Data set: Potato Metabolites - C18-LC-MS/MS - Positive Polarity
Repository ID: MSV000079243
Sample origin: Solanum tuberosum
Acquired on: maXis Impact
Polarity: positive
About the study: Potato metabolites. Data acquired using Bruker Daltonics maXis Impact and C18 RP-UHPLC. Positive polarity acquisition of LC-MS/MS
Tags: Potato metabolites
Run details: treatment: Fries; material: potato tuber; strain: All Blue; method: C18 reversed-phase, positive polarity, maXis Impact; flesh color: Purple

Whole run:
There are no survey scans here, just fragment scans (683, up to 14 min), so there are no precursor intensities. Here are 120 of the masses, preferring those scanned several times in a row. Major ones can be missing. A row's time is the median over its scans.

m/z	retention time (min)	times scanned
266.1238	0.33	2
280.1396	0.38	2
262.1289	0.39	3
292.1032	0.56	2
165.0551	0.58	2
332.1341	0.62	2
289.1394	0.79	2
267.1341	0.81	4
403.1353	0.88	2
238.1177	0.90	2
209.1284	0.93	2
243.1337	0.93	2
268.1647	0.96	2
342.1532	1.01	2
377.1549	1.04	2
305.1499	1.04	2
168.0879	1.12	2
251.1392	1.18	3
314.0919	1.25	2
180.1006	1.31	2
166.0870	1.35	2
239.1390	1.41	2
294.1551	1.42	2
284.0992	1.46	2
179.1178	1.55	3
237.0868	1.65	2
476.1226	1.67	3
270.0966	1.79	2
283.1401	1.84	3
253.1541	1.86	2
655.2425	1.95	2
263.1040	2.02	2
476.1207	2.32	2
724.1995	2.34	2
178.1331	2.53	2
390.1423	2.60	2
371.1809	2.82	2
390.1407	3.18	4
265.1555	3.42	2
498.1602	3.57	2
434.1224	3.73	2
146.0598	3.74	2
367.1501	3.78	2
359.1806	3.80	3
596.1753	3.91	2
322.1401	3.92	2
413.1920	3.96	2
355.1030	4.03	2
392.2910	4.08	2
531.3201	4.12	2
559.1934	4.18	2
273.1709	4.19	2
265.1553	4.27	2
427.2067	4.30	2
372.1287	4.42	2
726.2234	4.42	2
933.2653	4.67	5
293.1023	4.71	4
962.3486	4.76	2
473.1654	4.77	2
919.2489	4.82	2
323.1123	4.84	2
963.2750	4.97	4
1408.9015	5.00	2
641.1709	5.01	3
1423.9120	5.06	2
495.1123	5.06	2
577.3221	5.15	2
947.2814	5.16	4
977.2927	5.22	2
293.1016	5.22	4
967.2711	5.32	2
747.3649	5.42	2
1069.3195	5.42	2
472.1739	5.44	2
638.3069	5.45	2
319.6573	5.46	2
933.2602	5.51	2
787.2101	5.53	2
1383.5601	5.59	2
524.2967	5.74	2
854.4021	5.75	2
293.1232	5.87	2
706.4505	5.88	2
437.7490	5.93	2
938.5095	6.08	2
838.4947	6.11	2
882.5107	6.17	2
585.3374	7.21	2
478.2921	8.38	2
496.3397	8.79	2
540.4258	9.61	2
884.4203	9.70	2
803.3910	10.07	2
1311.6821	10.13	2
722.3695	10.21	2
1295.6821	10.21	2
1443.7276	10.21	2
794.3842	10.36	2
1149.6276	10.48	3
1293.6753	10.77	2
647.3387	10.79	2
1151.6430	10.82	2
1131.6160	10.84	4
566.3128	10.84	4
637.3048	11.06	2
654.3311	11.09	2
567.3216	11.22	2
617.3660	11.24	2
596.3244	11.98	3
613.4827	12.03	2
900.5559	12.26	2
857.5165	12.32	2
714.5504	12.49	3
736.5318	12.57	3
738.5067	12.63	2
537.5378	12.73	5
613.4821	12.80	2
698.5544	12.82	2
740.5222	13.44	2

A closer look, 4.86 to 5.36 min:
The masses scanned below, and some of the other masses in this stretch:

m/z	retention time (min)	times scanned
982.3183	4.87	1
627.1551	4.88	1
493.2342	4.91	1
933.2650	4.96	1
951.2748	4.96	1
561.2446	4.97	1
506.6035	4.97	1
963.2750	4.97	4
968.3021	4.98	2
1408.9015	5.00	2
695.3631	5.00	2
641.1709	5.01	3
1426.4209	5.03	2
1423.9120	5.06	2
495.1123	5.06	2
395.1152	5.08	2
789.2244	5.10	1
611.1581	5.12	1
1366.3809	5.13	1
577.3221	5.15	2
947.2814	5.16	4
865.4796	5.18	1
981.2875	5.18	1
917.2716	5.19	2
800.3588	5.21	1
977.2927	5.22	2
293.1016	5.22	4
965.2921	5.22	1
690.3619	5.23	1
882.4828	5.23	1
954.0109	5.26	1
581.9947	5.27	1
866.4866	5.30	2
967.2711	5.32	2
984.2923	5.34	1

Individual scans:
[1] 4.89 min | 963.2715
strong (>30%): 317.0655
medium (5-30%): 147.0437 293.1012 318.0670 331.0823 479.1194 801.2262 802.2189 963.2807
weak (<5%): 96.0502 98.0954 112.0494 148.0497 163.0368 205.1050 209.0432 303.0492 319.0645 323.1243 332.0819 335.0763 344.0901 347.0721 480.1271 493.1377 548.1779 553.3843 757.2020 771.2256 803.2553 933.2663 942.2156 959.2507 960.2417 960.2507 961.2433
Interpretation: Tentatively COc1cc(C=CC(=O)OC2C(C)OC(OCC3OC(Oc4cc5c(OC6OC(CO)C(O)C(O)C6O)cc(O)cc5[o+]c4-c4cc(O)c(O)c(OC)c4)C(O)C(O)C3O)C(O)C2O)ccc1O or a related isomer (C44H51O24, [M]+). Likely class: Flavonoids.
Structure candidates for C44H51O24 [M]+, most likely first:
  COc1cc(C=CC(=O)OC2C(C)OC(OCC3OC(Oc4cc5c(OC6OC(CO)C(O)C(O)C6O)cc(O)cc5[o+]c4-c4cc(O)c(O)c(OC)c4)C(O)C(O)C3O)C(O)C2O)ccc1O (33%)
  COc1ccc(C=CC(=O)OC2C(C)OC(OCC3OC(Oc4cc5c(OC6OC(CO)C(O)C(O)C6O)cc(O)cc5[o+]c4-c4cc(O)c(O)c(OC)c4)C(O)C(O)C3O)C(O)C2O)cc1O (4%)
  COc1cc(C=CC(=O)OC2C(O)C(C)OC(OC3C(CO)OC(Oc4cc5c(OC6OC(CO)C(O)C(O)C6O)cc(O)cc5[o+]c4-c4cc(O)c(O)c(OC)c4)C(O)C3O)C2O)ccc1O (4%)
  something else (59%)
Annotated peaks:
  m/z 963.2807 precursor
  m/z 479.1194 C22H23O12+
  m/z 335.0763 C16H15O8+
  m/z 331.0823 C17H15O7+
  m/z 317.0655 C16H13O7+
  m/z 293.1012 C15H17O6+
  m/z 147.0437 C9H7O2+

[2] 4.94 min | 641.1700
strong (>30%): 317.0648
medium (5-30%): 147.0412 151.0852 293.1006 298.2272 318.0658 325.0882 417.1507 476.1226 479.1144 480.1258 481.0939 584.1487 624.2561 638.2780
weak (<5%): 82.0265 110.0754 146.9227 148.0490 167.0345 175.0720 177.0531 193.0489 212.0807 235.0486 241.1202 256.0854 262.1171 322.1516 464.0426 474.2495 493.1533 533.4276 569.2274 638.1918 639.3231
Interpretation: Ion C28H33O17+, likely [M+H]+ of C28H32O17; structure open. Likely class: Flavonoids.
Annotated peaks:
  m/z 493.1533 C20H29O14+
  m/z 481.0939 C21H21O13+
  m/z 479.1144 C22H23O12+
  m/z 417.1507 C22H25O8+
  m/z 325.0882 C22H13O3+
  m/z 317.0648 C16H13O7+
  m/z 293.1006 C15H17O6+
  m/z 241.1202 C16H17O2+
  m/z 193.0489 C10H9O4+
  m/z 177.0531 C10H9O3+
  m/z 167.0345 C8H7O4+

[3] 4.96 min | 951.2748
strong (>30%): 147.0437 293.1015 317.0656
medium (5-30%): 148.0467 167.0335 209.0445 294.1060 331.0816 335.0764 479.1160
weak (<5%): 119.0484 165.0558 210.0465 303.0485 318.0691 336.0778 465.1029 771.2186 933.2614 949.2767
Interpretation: Ion C43H51O24+, likely [M+H]+ of C43H50O24; structure open. Likely class: Flavonoids.
Annotated peaks:
  m/z 335.0764 C16H15O8+
  m/z 331.0816 C17H15O7+
  m/z 317.0656 C16H13O7+
  m/z 303.0485 C15H11O7+
  m/z 293.1015 C15H17O6+
  m/z 209.0445 C10H9O5+
  m/z 167.0335 C8H7O4+
  m/z 147.0437 C9H7O2+

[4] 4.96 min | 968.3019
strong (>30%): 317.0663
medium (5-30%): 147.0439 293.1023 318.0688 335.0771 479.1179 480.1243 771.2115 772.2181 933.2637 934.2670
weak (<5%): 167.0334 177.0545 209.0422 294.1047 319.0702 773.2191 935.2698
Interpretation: Elutes with scan 3, and together they fit one molecule, C43H50O24, as [M+H]+ there and [M+NH4]+ here. That would make the ion C43H54NO24+.
Annotated peaks:
  m/z 934.2670 C42H48NO23+
  m/z 933.2637 C43H49O23+
  m/z 771.2115 C37H39O18+
  m/z 479.1179 C22H23O12+
  m/z 335.0771 C16H15O8+
  m/z 317.0663 C16H13O7+
  m/z 293.1023 C15H17O6+
  m/z 167.0334 C8H7O4+
  m/z 147.0439 C9H7O2+

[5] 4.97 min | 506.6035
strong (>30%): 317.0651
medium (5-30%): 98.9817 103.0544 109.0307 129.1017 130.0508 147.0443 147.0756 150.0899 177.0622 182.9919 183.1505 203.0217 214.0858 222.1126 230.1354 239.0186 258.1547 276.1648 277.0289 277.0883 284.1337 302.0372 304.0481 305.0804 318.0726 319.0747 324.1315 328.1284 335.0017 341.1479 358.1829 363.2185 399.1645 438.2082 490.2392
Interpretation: Fragments with one fitting formula: 147.0756 C5H11N2O3+, 103.0544 C8H7+.

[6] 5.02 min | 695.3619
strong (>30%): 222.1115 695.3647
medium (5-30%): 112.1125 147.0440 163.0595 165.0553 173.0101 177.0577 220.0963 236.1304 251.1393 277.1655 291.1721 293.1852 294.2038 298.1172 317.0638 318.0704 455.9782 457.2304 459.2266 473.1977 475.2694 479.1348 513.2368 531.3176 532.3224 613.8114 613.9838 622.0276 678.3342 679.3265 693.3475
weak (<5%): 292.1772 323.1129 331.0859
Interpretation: Tentative composition C37H51N4O9+.
Structure candidates for C37H50N4O9 [M+H]+, most likely first:
  O=C(CCc1ccc(O)c(O)c1)NCCCNCCCCN(CCCNC(=O)CCc1ccc(O)c(O)c1)C(=O)CCc1ccc(O)c(O)c1 (in silico) (8%)
  NCCCN(CCCCN(CCCNC(=O)CCc1ccc(O)c(O)c1)C(=O)CCc1ccc(O)c(O)c1)C(=O)CCc1ccc(O)c(O)c1 (7%)
  something else (85%)
Annotated peaks:
  m/z 695.3647 precursor
  m/z 678.3342 C37H48N3O9+
  m/z 513.2368 C26H33N4O7+
  m/z 479.1348 C26H23O9+
  m/z 473.1977 C29H29O6+
  m/z 318.0704 C14H12N3O6+
  m/z 298.1172 C16H16N3O3+
  m/z 293.1852 C16H25N2O3+
  m/z 251.1393 C13H19N2O3+
  m/z 222.1115 C12H16NO3+
  m/z 220.0963 C12H14NO3+
  m/z 165.0553 C9H9O3+
  m/z 163.0595 C6H11O5+
  m/z 147.0440 C9H7O2+
  m/z 112.1125 C7H14N+

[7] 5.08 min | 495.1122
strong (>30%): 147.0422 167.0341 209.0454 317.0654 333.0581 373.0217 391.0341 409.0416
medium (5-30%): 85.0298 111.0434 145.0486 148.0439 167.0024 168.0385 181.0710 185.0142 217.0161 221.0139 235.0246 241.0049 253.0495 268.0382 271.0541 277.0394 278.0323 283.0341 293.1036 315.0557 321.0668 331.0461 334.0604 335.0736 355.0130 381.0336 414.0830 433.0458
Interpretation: Ion C22H23O13+, likely [M+H]+ of C22H22O13; structure open. A better scan would help confirm this.
Annotated peaks:
  m/z 409.0416 C17H13O12+
  m/z 335.0736 C16H15O8+
  m/z 333.0581 C16H13O8+
  m/z 331.0461 C16H11O8+
  m/z 317.0654 C16H13O7+
  m/z 315.0557 C9H15O12+
  m/z 293.1036 C15H17O6+
  m/z 253.0495 C15H9O4+
  m/z 235.0246 C11H7O6+
  m/z 209.0454 C10H9O5+
  m/z 181.0710 C6H13O6+
  m/z 167.0341 C8H7O4+
  m/z 145.0486 C6H9O4+
  m/z 111.0434 C6H7O2+

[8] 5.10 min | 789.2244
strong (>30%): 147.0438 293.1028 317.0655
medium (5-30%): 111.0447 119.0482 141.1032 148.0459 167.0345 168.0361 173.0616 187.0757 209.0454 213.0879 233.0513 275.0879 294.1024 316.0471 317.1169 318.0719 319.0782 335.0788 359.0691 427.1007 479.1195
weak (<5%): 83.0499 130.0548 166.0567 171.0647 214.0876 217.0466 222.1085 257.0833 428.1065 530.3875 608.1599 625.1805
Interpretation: Ion C37H41O19+, likely [M+H]+ of C37H40O19; structure open. Likely class: Flavonoids.
Annotated peaks:
  m/z 479.1195 C22H23O12+
  m/z 427.1007 C22H19O9+
  m/z 319.0782 C16H15O7+
  m/z 317.1169 C21H17O3+
  m/z 317.0655 C16H13O7+
  m/z 293.1028 C15H17O6+
  m/z 209.0454 C10H9O5+
  m/z 187.0757 C12H11O2+
  m/z 167.0345 C8H7O4+
  m/z 147.0438 C9H7O2+
  m/z 119.0482 C8H7O+
  m/z 111.0447 C6H7O2+
  m/z 83.0499 C5H7O+

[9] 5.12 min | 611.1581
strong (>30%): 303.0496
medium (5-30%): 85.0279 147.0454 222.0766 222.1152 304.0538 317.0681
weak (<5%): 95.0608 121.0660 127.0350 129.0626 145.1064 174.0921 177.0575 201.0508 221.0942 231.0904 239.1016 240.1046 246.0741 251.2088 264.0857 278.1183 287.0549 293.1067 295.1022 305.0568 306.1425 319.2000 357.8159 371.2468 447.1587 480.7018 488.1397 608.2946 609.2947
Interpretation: The ion is C27H31O16+. Likely class: Flavonoids.
Annotated peaks:
  m/z 303.0496 C15H11O7+
  m/z 287.0549 C15H11O6+
  m/z 221.0942 C16H13O+
  m/z 85.0279 C4H5O2+

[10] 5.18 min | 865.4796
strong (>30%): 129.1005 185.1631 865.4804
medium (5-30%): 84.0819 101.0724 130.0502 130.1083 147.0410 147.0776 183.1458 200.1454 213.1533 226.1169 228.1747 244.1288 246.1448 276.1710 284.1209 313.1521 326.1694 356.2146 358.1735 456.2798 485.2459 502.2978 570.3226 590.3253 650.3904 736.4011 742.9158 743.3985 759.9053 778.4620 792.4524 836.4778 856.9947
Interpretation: Fragments with one fitting formula: 130.0502 C5H8NO3+, 84.0819 C5H10N+.

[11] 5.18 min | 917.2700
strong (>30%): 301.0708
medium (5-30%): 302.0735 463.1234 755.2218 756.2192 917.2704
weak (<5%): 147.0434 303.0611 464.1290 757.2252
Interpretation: [M]+ of C43H49O22; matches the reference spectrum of COc1cc(-c2[o+]c3cccc(OC4OC(CO)C(O)C(O)C4O)c3cc2OC2OC(COC3OC(C)C(OC(=O)C=Cc4ccc(O)cc4)C(O)C3O)C(O)C(O)C2O)cc(O)c1O. Regioisomers cannot be ruled out by MS2.
Annotated peaks:
  m/z 917.2704 precursor
  m/z 463.1234 C22H23O11+
  m/z 301.0708 C16H13O6+
  m/z 147.0434 C9H7O2+

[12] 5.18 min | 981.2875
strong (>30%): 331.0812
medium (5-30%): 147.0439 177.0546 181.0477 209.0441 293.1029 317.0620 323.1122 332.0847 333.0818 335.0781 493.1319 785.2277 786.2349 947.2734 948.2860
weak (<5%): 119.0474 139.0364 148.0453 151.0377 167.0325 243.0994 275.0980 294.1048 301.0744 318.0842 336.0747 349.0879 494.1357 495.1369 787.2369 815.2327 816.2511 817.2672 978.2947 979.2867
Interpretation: Tentative composition C44H53O25+.
Annotated peaks:
  m/z 815.2327 C39H43O19+
  m/z 335.0781 C16H15O8+
  m/z 333.0818 C13H17O10+
  m/z 331.0812 C17H15O7+
  m/z 323.1122 C16H19O7+
  m/z 293.1029 C15H17O6+
  m/z 209.0441 C10H9O5+
  m/z 177.0546 C10H9O3+
  m/z 167.0325 C8H7O4+
  m/z 147.0439 C9H7O2+

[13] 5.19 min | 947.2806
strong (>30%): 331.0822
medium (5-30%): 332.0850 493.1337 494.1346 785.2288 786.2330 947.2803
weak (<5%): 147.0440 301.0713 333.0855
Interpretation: The ion is C44H51O23+. Likely class: Flavonoids.
Annotated peaks:
  m/z 947.2803 precursor
  m/z 785.2288 C38H41O18+
  m/z 493.1337 C23H25O12+
  m/z 331.0822 C17H15O7+

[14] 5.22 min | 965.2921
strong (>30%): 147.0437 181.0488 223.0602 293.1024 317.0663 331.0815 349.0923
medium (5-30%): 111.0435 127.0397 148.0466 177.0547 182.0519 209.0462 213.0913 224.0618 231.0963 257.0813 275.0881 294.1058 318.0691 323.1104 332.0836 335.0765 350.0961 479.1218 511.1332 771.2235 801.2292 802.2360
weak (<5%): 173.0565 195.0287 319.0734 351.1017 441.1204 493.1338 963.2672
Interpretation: Ion C44H53O24+, likely [M+H]+ of C44H52O24; structure open.
Annotated peaks:
  m/z 511.1332 C37H19O3+
  m/z 493.1338 C23H25O12+
  m/z 349.0923 C17H17O8+
  m/z 335.0765 C16H15O8+
  m/z 331.0815 C17H15O7+
  m/z 323.1104 C16H19O7+
  m/z 317.0663 C16H13O7+
  m/z 293.1024 C15H17O6+
  m/z 257.0813 C15H13O4+
  m/z 223.0602 C11H11O5+
  m/z 213.0913 C14H13O2+
  m/z 195.0287 C9H7O5+
  m/z 181.0488 C9H9O4+
  m/z 177.0547 C10H9O3+
  m/z 147.0437 C9H7O2+
  m/z 127.0397 C6H7O3+
  m/z 111.0435 C6H7O2+

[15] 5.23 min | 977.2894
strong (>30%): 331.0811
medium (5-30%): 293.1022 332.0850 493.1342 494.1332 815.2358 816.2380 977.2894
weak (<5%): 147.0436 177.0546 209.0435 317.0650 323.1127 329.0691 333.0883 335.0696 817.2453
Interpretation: Tentatively COc1cc(C=CC(=O)OC2C(C)OC(OCC3OC(Oc4cc5c(OC6OC(CO)C(O)C(O)C6O)cc(O)cc5[o+]c4-c4cc(OC)c(O)c(OC)c4)C(O)C(O)C3O)C(O)C2O)ccc1O or a related isomer (C45H53O24, [M]+). Likely class: Flavonoids.
Annotated peaks:
  m/z 977.2894 precursor
  m/z 815.2358 C39H43O19+
  m/z 493.1342 C23H25O12+
  m/z 331.0811 C17H15O7+
  m/z 317.0650 C16H13O7+
  m/z 293.1022 C15H17O6+
  m/z 177.0546 C10H9O3+

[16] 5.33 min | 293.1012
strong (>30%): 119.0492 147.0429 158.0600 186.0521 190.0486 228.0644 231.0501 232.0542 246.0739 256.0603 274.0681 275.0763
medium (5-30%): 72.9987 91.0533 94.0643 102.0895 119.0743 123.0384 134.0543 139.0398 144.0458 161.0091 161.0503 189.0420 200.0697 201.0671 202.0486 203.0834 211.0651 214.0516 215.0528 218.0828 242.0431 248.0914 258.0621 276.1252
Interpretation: Tentative composition C15H17O6+. Much of the strong signal is not assigned to this ion.

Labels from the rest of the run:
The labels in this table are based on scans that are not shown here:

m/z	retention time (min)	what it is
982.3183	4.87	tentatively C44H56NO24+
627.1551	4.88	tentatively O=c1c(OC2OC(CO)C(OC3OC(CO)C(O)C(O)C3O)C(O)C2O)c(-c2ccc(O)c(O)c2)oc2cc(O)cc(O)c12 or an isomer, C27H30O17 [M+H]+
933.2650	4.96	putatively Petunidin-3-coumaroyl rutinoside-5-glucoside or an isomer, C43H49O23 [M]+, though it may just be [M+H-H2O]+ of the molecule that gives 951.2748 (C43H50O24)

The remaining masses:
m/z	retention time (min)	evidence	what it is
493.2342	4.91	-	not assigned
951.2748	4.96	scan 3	probably C43H50O24 [M+H]+
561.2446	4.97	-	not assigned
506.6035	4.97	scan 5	not assigned
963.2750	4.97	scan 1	tentatively COc1cc(C=CC(=O)OC2C(C)OC(OCC3OC(Oc4cc5c(OC6OC(CO)C(O)C(O)C6O)cc(O)cc5[o+]c4-c4cc(O)c(O)c(OC)c4)C(O)C(O)C3O)C(O)C2O)ccc1O or an isomer, C44H51O24 [M]+
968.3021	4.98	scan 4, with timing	probably [M+NH4]+ of the molecule that gives 951.2748 (C43H50O24)
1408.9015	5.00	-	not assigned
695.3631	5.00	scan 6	tentatively C37H51N4O9+
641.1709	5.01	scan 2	probably C28H32O17 [M+H]+
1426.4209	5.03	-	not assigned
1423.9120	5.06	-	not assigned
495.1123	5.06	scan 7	probably C22H22O13 [M+H]+
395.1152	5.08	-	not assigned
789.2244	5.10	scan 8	probably C37H40O19 [M+H]+
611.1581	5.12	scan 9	C27H31O16+
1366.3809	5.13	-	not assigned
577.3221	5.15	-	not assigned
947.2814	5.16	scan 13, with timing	probably [M+H-H2O]+ of the molecule that gives 965.2921 (C44H52O24)
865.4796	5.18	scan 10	not assigned
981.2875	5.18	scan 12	tentatively C44H53O25+
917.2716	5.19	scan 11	putatively COc1cc(-c2[o+]c3cccc(OC4OC(CO)C(O)C(O)C4O)c3cc2OC2OC(COC3OC(C)C(OC(=O)C=Cc4ccc(O)cc4)C(O)C3O)C(O)C(O)C2O)cc(O)c1O or an isomer, C43H49O22 [M]+
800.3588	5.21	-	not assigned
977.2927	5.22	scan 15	tentatively COc1cc(C=CC(=O)OC2C(C)OC(OCC3OC(Oc4cc5c(OC6OC(CO)C(O)C(O)C6O)cc(O)cc5[o+]c4-c4cc(OC)c(O)c(OC)c4)C(O)C(O)C3O)C(O)C2O)ccc1O or an isomer, C45H53O24 [M]+
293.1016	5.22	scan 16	tentatively C15H17O6+ (the spectrum may be mixed)
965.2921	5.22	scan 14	probably C44H52O24 [M+H]+
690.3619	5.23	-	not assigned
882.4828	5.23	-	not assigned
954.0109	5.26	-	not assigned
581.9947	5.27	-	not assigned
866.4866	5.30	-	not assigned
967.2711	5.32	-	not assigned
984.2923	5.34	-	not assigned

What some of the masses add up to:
- At 4.96 min, 2 masses probably come from one molecule, C43H50O24: 951.2748 [M+H]+ and 968.3021 [M+NH4]+.
- At 5.22 min, 2 masses probably come from one molecule, C44H52O24: 965.2921 [M+H]+ and 947.2814 [M+H-H2O]+.